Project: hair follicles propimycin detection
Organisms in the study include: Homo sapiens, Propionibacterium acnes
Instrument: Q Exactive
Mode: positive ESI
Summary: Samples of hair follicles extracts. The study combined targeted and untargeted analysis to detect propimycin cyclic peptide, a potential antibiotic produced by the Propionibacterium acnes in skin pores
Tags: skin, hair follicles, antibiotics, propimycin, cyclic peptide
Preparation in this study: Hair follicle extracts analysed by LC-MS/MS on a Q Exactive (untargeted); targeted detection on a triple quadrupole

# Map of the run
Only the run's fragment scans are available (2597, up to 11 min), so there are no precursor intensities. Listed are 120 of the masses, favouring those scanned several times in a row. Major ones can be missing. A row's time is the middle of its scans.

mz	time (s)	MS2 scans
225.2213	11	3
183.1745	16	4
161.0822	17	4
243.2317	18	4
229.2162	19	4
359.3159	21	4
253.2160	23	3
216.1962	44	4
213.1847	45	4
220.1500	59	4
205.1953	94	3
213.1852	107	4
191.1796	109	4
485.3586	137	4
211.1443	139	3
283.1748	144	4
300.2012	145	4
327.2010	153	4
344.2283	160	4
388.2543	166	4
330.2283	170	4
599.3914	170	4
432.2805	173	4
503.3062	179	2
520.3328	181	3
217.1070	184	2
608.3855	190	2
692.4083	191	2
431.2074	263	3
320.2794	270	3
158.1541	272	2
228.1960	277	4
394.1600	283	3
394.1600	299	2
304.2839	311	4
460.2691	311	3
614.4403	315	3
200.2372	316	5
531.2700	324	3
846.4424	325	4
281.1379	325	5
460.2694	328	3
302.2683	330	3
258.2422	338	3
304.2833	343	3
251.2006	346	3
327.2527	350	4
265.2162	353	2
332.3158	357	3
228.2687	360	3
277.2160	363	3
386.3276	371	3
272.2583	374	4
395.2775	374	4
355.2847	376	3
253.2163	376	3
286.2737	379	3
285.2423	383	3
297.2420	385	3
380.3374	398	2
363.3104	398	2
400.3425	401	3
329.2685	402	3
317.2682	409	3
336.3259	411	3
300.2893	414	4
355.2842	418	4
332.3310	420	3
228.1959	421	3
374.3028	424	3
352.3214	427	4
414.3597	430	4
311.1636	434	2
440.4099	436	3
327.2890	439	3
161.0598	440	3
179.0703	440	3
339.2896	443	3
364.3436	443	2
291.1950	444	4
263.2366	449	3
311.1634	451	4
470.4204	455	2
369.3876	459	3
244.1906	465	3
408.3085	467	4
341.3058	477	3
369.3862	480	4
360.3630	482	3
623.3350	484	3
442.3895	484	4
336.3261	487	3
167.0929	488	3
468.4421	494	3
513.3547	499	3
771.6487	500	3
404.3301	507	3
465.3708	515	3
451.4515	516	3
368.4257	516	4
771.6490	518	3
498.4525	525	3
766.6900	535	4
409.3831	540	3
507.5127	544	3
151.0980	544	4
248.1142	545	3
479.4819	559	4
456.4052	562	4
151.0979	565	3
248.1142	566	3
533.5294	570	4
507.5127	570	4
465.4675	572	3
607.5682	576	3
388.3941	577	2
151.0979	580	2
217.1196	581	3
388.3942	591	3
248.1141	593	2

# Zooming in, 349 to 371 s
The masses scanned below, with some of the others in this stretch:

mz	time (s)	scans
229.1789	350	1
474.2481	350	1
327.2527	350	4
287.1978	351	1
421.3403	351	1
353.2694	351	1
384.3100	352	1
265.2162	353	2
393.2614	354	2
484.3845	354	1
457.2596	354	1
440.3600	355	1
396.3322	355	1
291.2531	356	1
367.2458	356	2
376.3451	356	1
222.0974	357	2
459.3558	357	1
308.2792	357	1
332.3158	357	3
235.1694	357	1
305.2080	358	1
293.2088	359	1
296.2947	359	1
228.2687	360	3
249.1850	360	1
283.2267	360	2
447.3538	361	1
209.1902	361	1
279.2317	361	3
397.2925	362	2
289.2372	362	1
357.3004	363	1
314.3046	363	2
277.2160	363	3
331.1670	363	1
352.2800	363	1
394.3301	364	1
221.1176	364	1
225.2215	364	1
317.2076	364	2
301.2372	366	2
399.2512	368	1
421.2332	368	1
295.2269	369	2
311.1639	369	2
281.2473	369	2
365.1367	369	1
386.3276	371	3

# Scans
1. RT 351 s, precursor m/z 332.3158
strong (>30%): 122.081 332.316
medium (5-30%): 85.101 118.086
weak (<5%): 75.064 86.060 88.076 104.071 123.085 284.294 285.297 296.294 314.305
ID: C19H42NO3+; most likely C19H41NO3 as [M+H]+. No structure assigned. Estimated probability 0.77.
Possible structures for C19H41NO3 [M+H]+ (probability):
  CCCCCCCCCCCCCCC[N+]([O-])(CCO)CCO (in silico) 0.19
  other 0.81
Annotated peaks:
  332.316: precursor
  314.305: C19H40NO2+ (H2O lost)
  284.294: C18H38NO+ (CH4O2 lost)
  122.081: C4H12NO3+
  118.086: C5H12NO2+
  86.060: C4H8NO+
  85.101: C6H13+

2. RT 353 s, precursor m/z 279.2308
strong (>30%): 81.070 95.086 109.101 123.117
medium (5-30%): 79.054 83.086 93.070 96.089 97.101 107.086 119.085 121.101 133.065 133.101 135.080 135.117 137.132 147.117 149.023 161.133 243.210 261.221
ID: Ion formula C18H31O2+; adduct and structure open. Estimated probability 1.00. Class: Fatty Acyls.
Annotated peaks:
  261.221: C18H29O+ (H2O lost)
  243.210: C18H27+ (2 H2O lost)
  161.133: C12H17+
  147.117: C11H15+
  137.132: C10H17+
  135.080: C9H11O+
  133.101: C10H13+
  133.065: C9H9O+
  119.085: C9H11+
  109.101: C8H13+
  107.086: C8H11+
  97.101: C7H13+
  95.086: C7H11+
  93.070: C7H9+
  83.086: C6H11+
  81.070: C6H9+
  79.054: C6H7+

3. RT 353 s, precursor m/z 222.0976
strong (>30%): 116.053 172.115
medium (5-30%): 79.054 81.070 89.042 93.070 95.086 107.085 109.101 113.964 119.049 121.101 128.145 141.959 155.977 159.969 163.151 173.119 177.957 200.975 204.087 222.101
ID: Best ion formula, uncertain: C9H20NOS2+. This spectrum alone may not be enough to confirm it. Estimated probability 0.63.
Possible structures for C9H19NOS2 [M+H]+ (probability):
  hydroxy N,N-dibutylcarbamodithioate, CCCCN(CCCC)C(=S)SO 0.25
  other 0.75
Annotated peaks:
  222.101: precursor
  204.087: C9H18NS2+ (H2O lost)
  172.115: C9H18NS+ (H2OS lost)
  116.053: C5H10NS+
  109.101: C8H13+
  107.085: C8H11+
  95.086: C7H11+
  93.070: C7H9+
  89.042: C4H9S+
  81.070: C6H9+
  79.054: C6H7+

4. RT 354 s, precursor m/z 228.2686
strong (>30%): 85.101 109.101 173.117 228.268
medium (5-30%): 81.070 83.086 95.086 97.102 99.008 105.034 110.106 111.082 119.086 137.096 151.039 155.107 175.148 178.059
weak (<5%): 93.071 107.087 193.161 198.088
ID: Ion formula C15H34N+; adduct and structure open.

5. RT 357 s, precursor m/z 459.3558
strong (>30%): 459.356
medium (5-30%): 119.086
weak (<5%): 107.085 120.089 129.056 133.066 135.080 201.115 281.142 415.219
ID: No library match. Tentative formulas, best first: C28H47N2O3+ 0.11. By mass alone: 119.086 C9H11+.

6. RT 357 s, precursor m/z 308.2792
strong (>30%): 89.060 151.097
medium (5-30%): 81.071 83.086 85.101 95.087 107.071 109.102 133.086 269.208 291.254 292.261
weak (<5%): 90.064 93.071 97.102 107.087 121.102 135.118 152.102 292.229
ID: Tentatively 2-[2-(2-decoxyethoxy)ethoxy]ethanol, CCCCCCCCCCOCCOCCOCCO or a related isomer (C16H34O4, [M+NH4]+). Estimated probability 0.54. Class: Organooxygen compounds.
Annotated peaks:
  291.254: C16H35O4+ (NH3 lost)
  151.097: C6H15O4+
  85.101: C6H13+
  83.086: C6H11+
  81.071: C6H9+

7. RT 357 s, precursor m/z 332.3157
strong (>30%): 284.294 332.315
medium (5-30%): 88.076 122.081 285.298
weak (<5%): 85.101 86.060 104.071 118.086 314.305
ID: C19H42NO3+; most likely C19H41NO3 as [M+H]+. No structure assigned. Estimated probability 0.78.
Possible structures for C19H41NO3 [M+H]+ (probability):
  CCCCCCCCCCCCCCC[N+]([O-])(CCO)CCO (in silico) 0.20
  other 0.80
Annotated peaks:
  332.315: precursor
  314.305: C19H40NO2+ (H2O lost)
  284.294: C18H38NO+ (CH4O2 lost)
  122.081: C4H12NO3+
  118.086: C5H12NO2+
  88.076: C4H10NO+

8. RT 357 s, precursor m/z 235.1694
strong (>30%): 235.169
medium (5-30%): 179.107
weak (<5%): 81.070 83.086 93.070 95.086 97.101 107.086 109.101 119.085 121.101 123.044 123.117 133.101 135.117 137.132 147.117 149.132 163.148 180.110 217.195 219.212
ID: Likely 3,5-Ditert-butyl-4-hydroxybenzaldehyde, CC(C)(C)c1cc(C=O)cc(C(C)(C)C)c1O (C15H22O2, [M+H]+). Estimated probability 0.86.
Possible structures for C15H22O2 [M+H]+ (probability):
  3,5-Ditert-butyl-4-hydroxybenzaldehyde, CC(C)(C)c1cc(C=O)cc(C(C)(C)C)c1O 0.86
  3,5-Di-tert-butylsalicylaldehyde, CC(C)(C)c1cc(C=O)c(O)c(C(C)(C)C)c1 0.05
  other 0.09
Annotated peaks:
  235.169: precursor
  179.107: C11H15O2+ from *c1cc(C=O)cc(C(C)(C)C)c1O
  123.044: C7H7O2+
  109.101: C8H13+
  107.086: C8H11+
  97.101: C7H13+
  95.086: C7H11+
  81.070: C6H9+

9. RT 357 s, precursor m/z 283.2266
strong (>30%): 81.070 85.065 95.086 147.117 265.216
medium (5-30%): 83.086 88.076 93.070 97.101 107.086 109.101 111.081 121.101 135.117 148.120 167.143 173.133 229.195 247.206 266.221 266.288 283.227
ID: Ion formula C17H31O3+; adduct and structure open. Estimated probability 0.99.
Annotated peaks:
  283.227: precursor
  265.216: C17H29O2+ (H2O lost)
  247.206: C17H27O+ (2 H2O lost)
  229.195: C17H25+ (3 H2O lost)
  167.143: C11H19O+
  147.117: C11H15+
  111.081: C7H11O+
  109.101: C8H13+
  107.086: C8H11+
  97.101: C7H13+
  95.086: C7H11+
  93.070: C7H9+
  85.065: C5H9O+
  83.086: C6H11+
  81.070: C6H9+

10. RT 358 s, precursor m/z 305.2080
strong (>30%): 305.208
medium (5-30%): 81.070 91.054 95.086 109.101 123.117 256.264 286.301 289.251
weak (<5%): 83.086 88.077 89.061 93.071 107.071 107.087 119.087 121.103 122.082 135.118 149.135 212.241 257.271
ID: Ion formula C17H30NaO3+; adduct and structure open. Another ion of the same compound would help confirm this.

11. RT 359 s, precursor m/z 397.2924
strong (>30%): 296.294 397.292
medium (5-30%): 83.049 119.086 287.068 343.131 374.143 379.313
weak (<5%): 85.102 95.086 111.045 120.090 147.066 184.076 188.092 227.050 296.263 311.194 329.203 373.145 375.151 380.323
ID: Best ion formula, uncertain: C21H42NaO5+. Another ion of the same compound would help confirm this.

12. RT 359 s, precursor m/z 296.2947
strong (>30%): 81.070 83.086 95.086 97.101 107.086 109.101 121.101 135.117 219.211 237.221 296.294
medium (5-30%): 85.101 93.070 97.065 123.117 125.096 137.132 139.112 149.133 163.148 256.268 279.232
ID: Best ion formula, uncertain: C19H38NO+. This scan alone may not settle the call. Estimated probability 0.75.
Annotated peaks:
  296.294: precursor
  237.221: C16H29O+ (C3H9N lost)
  219.211: C16H27+
  149.133: C11H17+
  139.112: C9H15O+
  137.132: C10H17+
  125.096: C8H13O+
  109.101: C8H13+
  107.086: C8H11+
  97.101: C7H13+
  97.065: C6H9O+
  95.086: C7H11+
  93.070: C7H9+
  85.101: C6H13+
  83.086: C6H11+
  81.070: C6H9+

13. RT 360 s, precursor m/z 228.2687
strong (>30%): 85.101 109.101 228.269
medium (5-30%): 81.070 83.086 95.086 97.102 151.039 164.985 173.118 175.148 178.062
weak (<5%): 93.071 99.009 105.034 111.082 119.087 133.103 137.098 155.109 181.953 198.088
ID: Ion formula C15H34N+; adduct and structure open.

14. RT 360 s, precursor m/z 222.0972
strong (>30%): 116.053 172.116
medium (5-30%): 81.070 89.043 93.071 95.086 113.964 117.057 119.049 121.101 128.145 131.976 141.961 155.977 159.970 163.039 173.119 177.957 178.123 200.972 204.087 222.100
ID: Best ion formula, uncertain: C9H20NOS2+. This spectrum alone may not be enough to confirm it. Estimated probability 0.65.
Possible structures for C9H19NOS2 [M+H]+ (probability):
  hydroxy N,N-dibutylcarbamodithioate, CCCCN(CCCC)C(=S)SO 0.25
  other 0.75
Annotated peaks:
  222.100: precursor
  204.087: C9H18NS2+ (H2O lost)
  172.116: C9H18NS+ (H2OS lost)
  116.053: C5H10NS+
  95.086: C7H11+
  89.043: C4H9S+
  81.070: C6H9+

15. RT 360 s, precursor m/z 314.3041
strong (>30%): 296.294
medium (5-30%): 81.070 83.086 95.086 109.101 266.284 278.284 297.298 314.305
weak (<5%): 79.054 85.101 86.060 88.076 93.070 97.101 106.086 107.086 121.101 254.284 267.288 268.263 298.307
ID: C19H40NO2+; most likely C19H39NO2 as [M+H]+. No structure assigned. Estimated probability 0.94.
Annotated peaks:
  314.305: precursor
  296.294: C19H38NO+ (H2O lost)
  278.284: C19H36N+ (2 H2O lost)
  266.284: C18H36N+ (CH4O2 lost)
  254.284: C17H36N+ (C2H4O2 lost)
  109.101: C8H13+
  106.086: C4H12NO2+
  97.101: C7H13+
  95.086: C7H11+
  88.076: C4H10NO+
  83.086: C6H11+
  81.070: C6H9+

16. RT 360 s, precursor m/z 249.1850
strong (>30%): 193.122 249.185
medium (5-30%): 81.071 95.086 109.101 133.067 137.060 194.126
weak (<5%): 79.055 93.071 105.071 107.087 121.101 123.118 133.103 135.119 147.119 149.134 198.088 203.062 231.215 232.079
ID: C16H25O2+; most likely C16H24O2 as [M+H]+. No structure assigned. This scan alone may not settle the call. Estimated probability 0.92.
Possible structures for C16H24O2 [M+H]+ (probability):
  3',5'-Bis(tert-butyl)-4'-hydroxyacetophenone, CC(=O)c1cc(C(C)(C)C)c(O)c(C(C)(C)C)c1 0.39
  1-(3,5-dibutyl-4-hydroxyphenyl)ethanone, CCCCc1cc(C(C)=O)cc(CCCC)c1O 0.03
  other 0.58
Annotated peaks:
  249.185: precursor
  193.122: C12H17O2+ (C4H8 lost)
  137.060: C8H9O2+
  109.101: C8H13+
  95.086: C7H11+
  79.055: C6H7+

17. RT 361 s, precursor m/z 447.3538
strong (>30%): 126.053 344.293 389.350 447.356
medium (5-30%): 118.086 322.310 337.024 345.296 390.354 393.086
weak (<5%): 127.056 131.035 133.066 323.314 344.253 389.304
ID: Tentatively CCCCCCCCC=CCCCCCCCC(=O)NCCC[N+](C)(C)CC(=O)[O-] or a related isomer (C25H48N2O3, [M+Na]+). Estimated probability 0.52.
Annotated peaks:
  447.356: precursor
  389.304: C23H42NaO3+ (C2H6N2 lost)
  126.053: C4H9NNaO2+
  118.086: C5H12NO2+

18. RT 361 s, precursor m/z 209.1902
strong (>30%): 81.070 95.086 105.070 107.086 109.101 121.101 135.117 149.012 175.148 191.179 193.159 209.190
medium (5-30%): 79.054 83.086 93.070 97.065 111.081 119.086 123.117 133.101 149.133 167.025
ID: Ion formula C14H25O+; adduct and structure open. Estimated probability 1.00.
Annotated peaks:
  209.190: precursor
  193.159: C13H21O+ (CH4 lost)
  191.179: C14H23+ (H2O lost)
  175.148: C13H19+
  149.133: C11H17+ (C3H8O lost)
  111.081: C7H11O+ (C7H14 lost)
  109.101: C8H13+
  107.086: C8H11+
  105.070: C8H9+
  97.065: C6H9O+
  95.086: C7H11+
  93.070: C7H9+
  83.086: C6H11+
  81.070: C6H9+
  79.054: C6H7+

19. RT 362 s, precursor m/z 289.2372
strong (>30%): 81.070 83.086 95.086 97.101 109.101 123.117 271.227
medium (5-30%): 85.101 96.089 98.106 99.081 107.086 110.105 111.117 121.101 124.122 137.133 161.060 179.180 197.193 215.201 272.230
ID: Likely the lipid MG 13:0 (C16H32O4, [M+H]+). Estimated probability 0.71.
Annotated peaks:
  271.227: C16H31O3+ (H2O lost)
  215.201: C13H27O2+ (C3H6O2 lost)
  179.180: C13H23+
  137.133: C10H17+
  111.117: C8H15+
  109.101: C8H13+
  107.086: C8H11+
  99.081: C6H11O+
  97.101: C7H13+
  95.086: C7H11+
  85.101: C6H13+
  83.086: C6H11+
  81.070: C6H9+

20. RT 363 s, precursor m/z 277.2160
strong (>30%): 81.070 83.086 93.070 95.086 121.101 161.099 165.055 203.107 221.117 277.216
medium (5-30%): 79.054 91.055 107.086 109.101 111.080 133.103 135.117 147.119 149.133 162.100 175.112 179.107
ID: Ion formula C18H29O2+; adduct and structure open. Estimated probability 1.00.
Annotated peaks:
  277.216: precursor
  179.107: C11H15O2+ (C7H14 lost)
  175.112: C12H15O+
  149.133: C11H17+
  111.080: C7H11O+
  109.101: C8H13+
  107.086: C8H11+
  95.086: C7H11+
  93.070: C7H9+
  83.086: C6H11+
  81.070: C6H9+
  79.054: C6H7+

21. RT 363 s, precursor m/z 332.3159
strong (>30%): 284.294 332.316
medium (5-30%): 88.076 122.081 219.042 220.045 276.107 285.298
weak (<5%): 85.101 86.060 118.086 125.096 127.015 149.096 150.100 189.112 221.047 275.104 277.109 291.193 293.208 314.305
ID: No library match. Tentative formulas, best first: C19H42NO3+ 0.53. Under C19H42NO3+: peaks explained: 314.305 C19H40NO2+, 284.294 C18H38NO+, 122.081 C4H12NO3+, 118.086 C5H12NO2+, 88.076 C4H10NO+, 86.060 C4H8NO+, 85.101 C6H13+.

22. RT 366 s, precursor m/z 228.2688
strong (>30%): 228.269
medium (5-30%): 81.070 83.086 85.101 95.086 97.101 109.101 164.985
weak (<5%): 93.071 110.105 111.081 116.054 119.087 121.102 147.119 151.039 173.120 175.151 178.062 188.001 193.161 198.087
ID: Ion formula C15H34N+; adduct and structure open.

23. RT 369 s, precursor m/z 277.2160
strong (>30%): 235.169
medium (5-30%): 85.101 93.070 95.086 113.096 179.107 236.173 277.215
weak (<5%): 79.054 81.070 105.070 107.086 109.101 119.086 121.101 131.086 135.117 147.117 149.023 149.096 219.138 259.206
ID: Ion formula C18H29O2+; adduct and structure open. Estimated probability 1.00.
Annotated peaks:
  277.215: precursor
  235.169: C15H23O2+ (C3H6 lost)
  179.107: C11H15O2+ (C7H14 lost)
  149.096: C10H13O+
  113.096: C7H13O+
  95.086: C7H11+
  93.070: C7H9+
  85.101: C6H13+
  81.070: C6H9+

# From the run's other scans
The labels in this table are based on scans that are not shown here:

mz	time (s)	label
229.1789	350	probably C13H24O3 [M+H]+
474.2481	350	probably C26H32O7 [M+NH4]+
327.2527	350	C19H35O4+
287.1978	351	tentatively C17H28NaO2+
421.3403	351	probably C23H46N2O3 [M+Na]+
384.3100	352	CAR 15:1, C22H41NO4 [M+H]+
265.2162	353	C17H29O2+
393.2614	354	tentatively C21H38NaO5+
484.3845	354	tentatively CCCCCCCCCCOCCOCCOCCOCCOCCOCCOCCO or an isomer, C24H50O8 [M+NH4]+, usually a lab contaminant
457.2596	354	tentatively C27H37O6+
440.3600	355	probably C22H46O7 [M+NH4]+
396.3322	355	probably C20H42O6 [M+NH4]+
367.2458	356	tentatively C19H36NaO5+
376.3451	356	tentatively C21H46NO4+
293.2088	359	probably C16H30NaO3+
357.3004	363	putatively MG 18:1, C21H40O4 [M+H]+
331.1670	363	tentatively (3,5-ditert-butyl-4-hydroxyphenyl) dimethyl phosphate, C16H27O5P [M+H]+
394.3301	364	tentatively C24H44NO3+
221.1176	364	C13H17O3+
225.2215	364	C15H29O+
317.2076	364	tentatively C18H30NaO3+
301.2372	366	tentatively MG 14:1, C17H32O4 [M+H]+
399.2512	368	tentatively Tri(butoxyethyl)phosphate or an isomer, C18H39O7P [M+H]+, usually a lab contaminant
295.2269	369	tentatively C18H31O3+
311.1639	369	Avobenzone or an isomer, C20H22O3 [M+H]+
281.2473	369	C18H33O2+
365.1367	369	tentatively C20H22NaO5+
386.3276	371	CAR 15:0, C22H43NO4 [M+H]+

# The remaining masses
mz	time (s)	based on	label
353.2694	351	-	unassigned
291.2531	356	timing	probably [M+H]+ of the molecule that gives 308.2792 (tentatively 2-[2-(2-decoxyethoxy)ethoxy]ethanol or an isomer), usually a lab contaminant
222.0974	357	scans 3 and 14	tentatively C9H20NOS2+
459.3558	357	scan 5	unassigned
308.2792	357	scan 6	tentatively 2-[2-(2-decoxyethoxy)ethoxy]ethanol or an isomer, C16H34O4 [M+NH4]+, usually a lab contaminant
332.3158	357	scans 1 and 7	probably C19H41NO3 [M+H]+
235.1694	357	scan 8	likely 3,5-Ditert-butyl-4-hydroxybenzaldehyde, C15H22O2 [M+H]+, usually a lab contaminant
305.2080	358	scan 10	probably C17H30NaO3+
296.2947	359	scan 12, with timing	probably [M+H-H2O]+ of the molecule that gives 314.3046 (C19H39NO2)
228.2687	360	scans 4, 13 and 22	probably C15H34N+
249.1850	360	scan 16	probably C16H24O2 [M+H]+
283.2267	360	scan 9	C17H31O3+
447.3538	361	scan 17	tentatively CCCCCCCCC=CCCCCCCCC(=O)NCCC[N+](C)(C)CC(=O)[O-] or an isomer, C25H48N2O3 [M+Na]+, usually a lab contaminant
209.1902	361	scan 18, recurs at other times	C14H25O+ (perhaps background, or a peak's tail)
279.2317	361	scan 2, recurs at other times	C18H31O2+ (perhaps background, or a peak's tail)
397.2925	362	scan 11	tentatively C21H42NaO5+
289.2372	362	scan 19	likely MG 13:0, C16H32O4 [M+H]+
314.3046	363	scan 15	probably C19H39NO2 [M+H]+
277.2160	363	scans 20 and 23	C18H29O2+
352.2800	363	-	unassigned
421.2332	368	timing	probably [M+Na]+ of the molecule that gives 399.2512 (tentatively Tri(butoxyethyl)phosphate or an isomer), usually a lab contaminant

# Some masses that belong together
- At 357 s, 2 masses probably come from one molecule, tentatively 2-[2-(2-decoxyethoxy)ethoxy]ethanol or an isomer (C16H34O4), usually a lab contaminant: 308.2792 [M+NH4]+ and 291.2531 [M+H]+.
- At 363 s, 2 masses probably come from one molecule, C19H39NO2: 314.3046 [M+H]+ and 296.2947 [M+H-H2O]+.
- At 368 s, 2 masses probably come from one molecule, tentatively Tri(butoxyethyl)phosphate or an isomer (C18H39O7P), usually a lab contaminant: 399.2512 [M+H]+ and 421.2332 [M+Na]+.